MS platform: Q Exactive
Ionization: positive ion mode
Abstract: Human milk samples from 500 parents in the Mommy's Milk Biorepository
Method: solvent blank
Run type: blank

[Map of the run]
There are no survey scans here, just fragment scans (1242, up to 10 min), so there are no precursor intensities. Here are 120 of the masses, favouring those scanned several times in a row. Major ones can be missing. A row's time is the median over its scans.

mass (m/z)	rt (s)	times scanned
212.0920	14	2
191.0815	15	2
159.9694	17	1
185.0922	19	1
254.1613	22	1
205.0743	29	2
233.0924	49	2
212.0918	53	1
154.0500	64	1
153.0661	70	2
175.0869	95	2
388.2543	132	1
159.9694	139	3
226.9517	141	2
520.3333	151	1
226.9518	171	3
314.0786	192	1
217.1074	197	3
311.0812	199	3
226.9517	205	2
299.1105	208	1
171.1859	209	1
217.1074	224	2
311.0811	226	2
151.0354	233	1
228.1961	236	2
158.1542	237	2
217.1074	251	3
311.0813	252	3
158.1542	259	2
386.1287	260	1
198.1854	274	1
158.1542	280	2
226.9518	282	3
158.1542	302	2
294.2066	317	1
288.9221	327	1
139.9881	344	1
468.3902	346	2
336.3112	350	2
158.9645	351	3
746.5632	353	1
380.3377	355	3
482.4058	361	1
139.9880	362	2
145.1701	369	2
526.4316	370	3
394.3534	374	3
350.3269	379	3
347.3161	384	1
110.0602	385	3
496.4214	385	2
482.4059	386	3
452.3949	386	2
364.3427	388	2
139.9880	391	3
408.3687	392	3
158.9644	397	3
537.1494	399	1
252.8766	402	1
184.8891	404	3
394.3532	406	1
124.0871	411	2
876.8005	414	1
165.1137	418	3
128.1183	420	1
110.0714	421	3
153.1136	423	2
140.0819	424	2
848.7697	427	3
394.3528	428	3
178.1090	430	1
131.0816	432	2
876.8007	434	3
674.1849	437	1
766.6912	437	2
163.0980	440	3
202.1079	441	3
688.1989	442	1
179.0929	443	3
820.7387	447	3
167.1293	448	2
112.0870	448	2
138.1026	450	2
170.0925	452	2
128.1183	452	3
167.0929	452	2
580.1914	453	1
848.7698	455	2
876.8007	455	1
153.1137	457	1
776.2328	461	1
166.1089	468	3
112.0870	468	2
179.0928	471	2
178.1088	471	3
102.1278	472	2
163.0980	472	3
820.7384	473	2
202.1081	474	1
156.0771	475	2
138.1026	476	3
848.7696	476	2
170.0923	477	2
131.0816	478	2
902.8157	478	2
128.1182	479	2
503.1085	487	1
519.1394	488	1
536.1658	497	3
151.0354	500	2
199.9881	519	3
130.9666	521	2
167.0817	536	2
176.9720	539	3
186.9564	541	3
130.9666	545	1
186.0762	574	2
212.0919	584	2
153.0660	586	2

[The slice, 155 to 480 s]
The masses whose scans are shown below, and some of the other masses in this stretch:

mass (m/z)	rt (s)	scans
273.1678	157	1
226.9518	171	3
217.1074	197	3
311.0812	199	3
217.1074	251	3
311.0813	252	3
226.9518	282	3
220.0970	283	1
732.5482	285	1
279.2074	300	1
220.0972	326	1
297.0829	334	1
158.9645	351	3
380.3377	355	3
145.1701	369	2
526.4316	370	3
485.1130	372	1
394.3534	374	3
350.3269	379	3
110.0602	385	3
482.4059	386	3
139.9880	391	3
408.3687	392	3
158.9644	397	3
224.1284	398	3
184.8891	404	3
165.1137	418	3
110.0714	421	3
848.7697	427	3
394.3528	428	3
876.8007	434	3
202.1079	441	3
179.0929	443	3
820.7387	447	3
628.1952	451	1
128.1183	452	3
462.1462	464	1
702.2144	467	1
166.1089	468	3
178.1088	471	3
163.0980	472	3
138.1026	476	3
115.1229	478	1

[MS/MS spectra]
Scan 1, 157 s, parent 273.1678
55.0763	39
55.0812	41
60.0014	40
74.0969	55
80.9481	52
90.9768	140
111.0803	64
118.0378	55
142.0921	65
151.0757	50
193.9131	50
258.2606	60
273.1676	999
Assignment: Ion formula C12H26NaO5+; adduct and structure open. This ion alone may not settle the call.

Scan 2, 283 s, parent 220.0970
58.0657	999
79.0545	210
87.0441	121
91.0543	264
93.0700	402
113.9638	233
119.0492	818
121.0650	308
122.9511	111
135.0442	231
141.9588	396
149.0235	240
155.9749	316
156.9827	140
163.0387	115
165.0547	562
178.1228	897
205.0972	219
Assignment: Ion formula probably C12H14NO3+. This spectrum alone may not be enough to confirm it. Estimated probability 0.82.
Peak assignments: 165.0547: C9H9O3+ loss of C3H5N | 163.0387: C9H7O3+ loss of C3H7N | 149.0235: C8H5O3+ loss of C4H9N | 135.0442: C8H7O2+ loss of C4H7NO | 121.0650: C8H9O+ loss of C4H5NO2 | 119.0492: C8H7O+ | 93.0700: C7H9+ | 91.0543: C7H7+ | 87.0441: C4H7O2+ | 79.0545: C6H7+ | 58.0657: C3H8N+

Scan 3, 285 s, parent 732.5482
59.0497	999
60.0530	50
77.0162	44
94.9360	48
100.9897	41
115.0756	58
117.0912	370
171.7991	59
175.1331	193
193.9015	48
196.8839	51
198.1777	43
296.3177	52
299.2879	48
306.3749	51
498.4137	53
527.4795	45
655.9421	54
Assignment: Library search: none. No confident formula. By mass alone: 117.0912 C6H13O2+, 115.0756 C6H11O2+, 59.0497 C3H7O+.

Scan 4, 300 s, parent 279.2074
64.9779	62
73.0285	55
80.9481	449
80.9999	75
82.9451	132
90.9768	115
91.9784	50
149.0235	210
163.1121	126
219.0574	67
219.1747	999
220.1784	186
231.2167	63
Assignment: Likely formula C16H26N2O2 ([M+H]+, ion C16H27N2O2+). Estimated probability 0.92. Likely class: Benzene and substituted derivatives. This scan alone may not settle the call.
Structure candidates for C16H26N2O2 [M+H]+, most likely first: (3,5-ditert-butyl-4-hydroxyphenyl)methylurea, CC(C)(C)c1cc(CNC(N)=O)cc(C(C)(C)C)c1O, p=0.30 | CN(Cc1cc(C(C)(C)C)c(O)c(C(C)(C)C)c1)N=O (in silico), p=0.05 | none of these, p=0.65
Peak assignments: 219.1747: C15H23O+ loss of CH4N2O | 163.1121: C11H15O+ | 73.0285: C3H5O2+

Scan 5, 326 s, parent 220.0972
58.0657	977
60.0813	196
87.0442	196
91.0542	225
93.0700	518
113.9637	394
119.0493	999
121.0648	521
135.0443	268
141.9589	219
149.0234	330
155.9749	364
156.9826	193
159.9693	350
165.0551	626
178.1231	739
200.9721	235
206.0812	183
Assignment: Ion formula probably C12H14NO3+. This spectrum alone may not be enough to confirm it. Estimated probability 0.82.
Peak assignments: 206.0812: C11H12NO3+ loss of CH2 | 165.0551: C9H9O3+ loss of C3H5N | 149.0234: C8H5O3+ loss of C4H9N | 135.0443: C8H7O2+ loss of C4H7NO | 121.0648: C8H9O+ loss of C4H5NO2 | 119.0493: C8H7O+ | 93.0700: C7H9+ | 91.0542: C7H7+ | 87.0442: C4H7O2+ | 58.0657: C3H8N+

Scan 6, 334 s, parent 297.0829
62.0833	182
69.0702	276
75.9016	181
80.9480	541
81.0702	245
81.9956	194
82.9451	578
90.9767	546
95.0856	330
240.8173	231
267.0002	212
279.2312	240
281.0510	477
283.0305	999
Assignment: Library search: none. No confident formula. By mass alone: 95.0856 C7H11+, 81.0702 C6H9+, 69.0702 C5H9+.

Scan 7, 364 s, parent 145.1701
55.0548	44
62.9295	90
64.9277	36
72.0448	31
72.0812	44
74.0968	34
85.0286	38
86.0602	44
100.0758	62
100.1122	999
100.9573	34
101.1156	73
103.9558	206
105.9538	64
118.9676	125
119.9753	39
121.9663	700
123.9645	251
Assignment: Likely formula C8H20N2 ([M+H]+, ion C8H21N2+). Some main peaks are unassigned, so the spectrum may be mixed.

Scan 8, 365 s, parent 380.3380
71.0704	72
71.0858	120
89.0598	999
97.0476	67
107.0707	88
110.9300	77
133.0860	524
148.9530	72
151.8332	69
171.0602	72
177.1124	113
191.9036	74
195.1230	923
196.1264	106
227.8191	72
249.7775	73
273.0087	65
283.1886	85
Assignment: Likely 3,6,9,12-Tetraoxatetracosan-1-ol, CCCCCCCCCCCCOCCOCCOCCOCCO or a close isomer (C20H42O5, [M+NH4]+). Estimated probability 0.71. Likely class: Organooxygen compounds. This scan alone may not settle the call.
Peak assignments: 195.1230: C8H19O5+ | 107.0707: C4H11O3+ | 71.0858: C5H11+

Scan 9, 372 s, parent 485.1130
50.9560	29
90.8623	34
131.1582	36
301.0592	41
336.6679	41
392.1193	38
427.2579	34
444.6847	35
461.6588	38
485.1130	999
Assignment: Ion formula C23H21F3N2NaO3S+; adduct and structure open. This ion alone may not settle the call.

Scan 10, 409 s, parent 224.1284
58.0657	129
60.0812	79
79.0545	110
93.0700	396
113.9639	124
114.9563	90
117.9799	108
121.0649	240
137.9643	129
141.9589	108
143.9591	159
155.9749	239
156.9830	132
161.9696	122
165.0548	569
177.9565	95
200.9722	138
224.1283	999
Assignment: Ion formula C12H18NO3+; adduct and structure open.

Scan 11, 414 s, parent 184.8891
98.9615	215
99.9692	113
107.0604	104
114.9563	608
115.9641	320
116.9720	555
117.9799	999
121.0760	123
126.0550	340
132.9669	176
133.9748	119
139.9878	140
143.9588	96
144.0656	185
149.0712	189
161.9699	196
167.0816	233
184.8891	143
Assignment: Likely inorganic or metal-containing ion. Estimated probability 0.80.

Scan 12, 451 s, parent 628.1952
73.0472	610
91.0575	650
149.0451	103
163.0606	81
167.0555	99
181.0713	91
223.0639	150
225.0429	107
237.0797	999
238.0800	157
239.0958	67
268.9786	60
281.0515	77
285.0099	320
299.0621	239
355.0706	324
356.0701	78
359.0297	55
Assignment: Likely siloxane background ion. Estimated probability 0.95.

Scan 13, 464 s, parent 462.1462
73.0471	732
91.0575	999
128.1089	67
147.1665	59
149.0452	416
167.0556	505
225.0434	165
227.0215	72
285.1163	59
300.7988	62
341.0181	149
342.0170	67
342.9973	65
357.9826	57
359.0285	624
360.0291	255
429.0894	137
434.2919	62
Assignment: Likely siloxane background ion. Estimated probability 0.95.

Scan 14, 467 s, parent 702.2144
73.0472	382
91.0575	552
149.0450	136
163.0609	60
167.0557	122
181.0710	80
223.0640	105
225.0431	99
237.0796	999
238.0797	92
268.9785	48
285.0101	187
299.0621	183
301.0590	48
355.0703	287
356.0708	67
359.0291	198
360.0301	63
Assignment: Likely siloxane background ion. Estimated probability 0.95.

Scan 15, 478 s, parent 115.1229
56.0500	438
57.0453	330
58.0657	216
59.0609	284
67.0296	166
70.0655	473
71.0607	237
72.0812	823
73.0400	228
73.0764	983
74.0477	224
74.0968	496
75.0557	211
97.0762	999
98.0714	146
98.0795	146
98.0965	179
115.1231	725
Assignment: Ion formula C6H15N2+; adduct and structure open. Estimated probability 1.00. Likely class: Organonitrogen compounds.
Peak assignments: 115.1231: C6H15N2+ (precursor) | 98.0965: C6H12N+ loss of NH3 | 74.0968: C4H12N+ loss of C2H3N | 73.0764: C3H9N2+ loss of C3H6 | 72.0812: C4H10N+ loss of C2H5N | 71.0607: C3H7N2+ loss of C3H8 | 70.0655: C4H8N+ loss of C2H7N | 59.0609: C2H7N2+ loss of C4H8 | 58.0657: C3H8N+ loss of C3H7N | 57.0453: C2H5N2+ loss of C4H10 | 56.0500: C3H6N+ loss of C3H9N

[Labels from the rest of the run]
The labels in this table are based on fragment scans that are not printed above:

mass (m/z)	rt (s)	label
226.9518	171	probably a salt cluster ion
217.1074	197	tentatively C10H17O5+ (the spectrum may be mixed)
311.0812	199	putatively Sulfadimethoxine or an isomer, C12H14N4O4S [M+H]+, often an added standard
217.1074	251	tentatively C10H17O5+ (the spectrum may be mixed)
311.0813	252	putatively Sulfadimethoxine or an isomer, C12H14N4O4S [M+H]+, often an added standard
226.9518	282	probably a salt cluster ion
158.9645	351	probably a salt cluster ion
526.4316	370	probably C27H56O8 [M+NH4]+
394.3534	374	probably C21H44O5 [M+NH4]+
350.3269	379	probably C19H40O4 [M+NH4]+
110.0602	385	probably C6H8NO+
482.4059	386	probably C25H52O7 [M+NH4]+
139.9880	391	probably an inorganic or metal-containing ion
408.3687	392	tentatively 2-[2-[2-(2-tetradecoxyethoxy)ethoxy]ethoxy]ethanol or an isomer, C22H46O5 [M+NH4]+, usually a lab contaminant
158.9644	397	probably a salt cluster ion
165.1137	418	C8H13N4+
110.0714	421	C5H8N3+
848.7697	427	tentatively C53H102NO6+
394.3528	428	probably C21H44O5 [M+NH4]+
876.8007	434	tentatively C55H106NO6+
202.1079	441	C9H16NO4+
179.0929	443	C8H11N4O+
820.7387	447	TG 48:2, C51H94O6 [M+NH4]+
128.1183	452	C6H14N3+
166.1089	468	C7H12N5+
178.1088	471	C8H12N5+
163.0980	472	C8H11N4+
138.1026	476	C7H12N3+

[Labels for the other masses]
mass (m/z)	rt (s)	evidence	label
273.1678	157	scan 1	probably C12H26NaO5+
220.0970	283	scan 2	tentatively C12H14NO3+
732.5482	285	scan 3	not assigned
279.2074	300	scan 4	probably C16H26N2O2 [M+H]+
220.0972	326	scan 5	tentatively C12H14NO3+
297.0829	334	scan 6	not assigned
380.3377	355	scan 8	likely 3,6,9,12-Tetraoxatetracosan-1-ol or an isomer, C20H42O5 [M+NH4]+, usually a lab contaminant
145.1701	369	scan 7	probably C8H20N2 [M+H]+ (the spectrum may be mixed)
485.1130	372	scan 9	probably C23H21F3N2NaO3S+
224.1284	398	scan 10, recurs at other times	probably C12H18NO3+ (perhaps background, or a peak's tail)
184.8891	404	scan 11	probably an inorganic or metal-containing ion
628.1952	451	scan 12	probably a siloxane background ion
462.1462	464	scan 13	probably a siloxane background ion
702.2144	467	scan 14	probably a siloxane background ion
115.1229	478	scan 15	C6H15N2+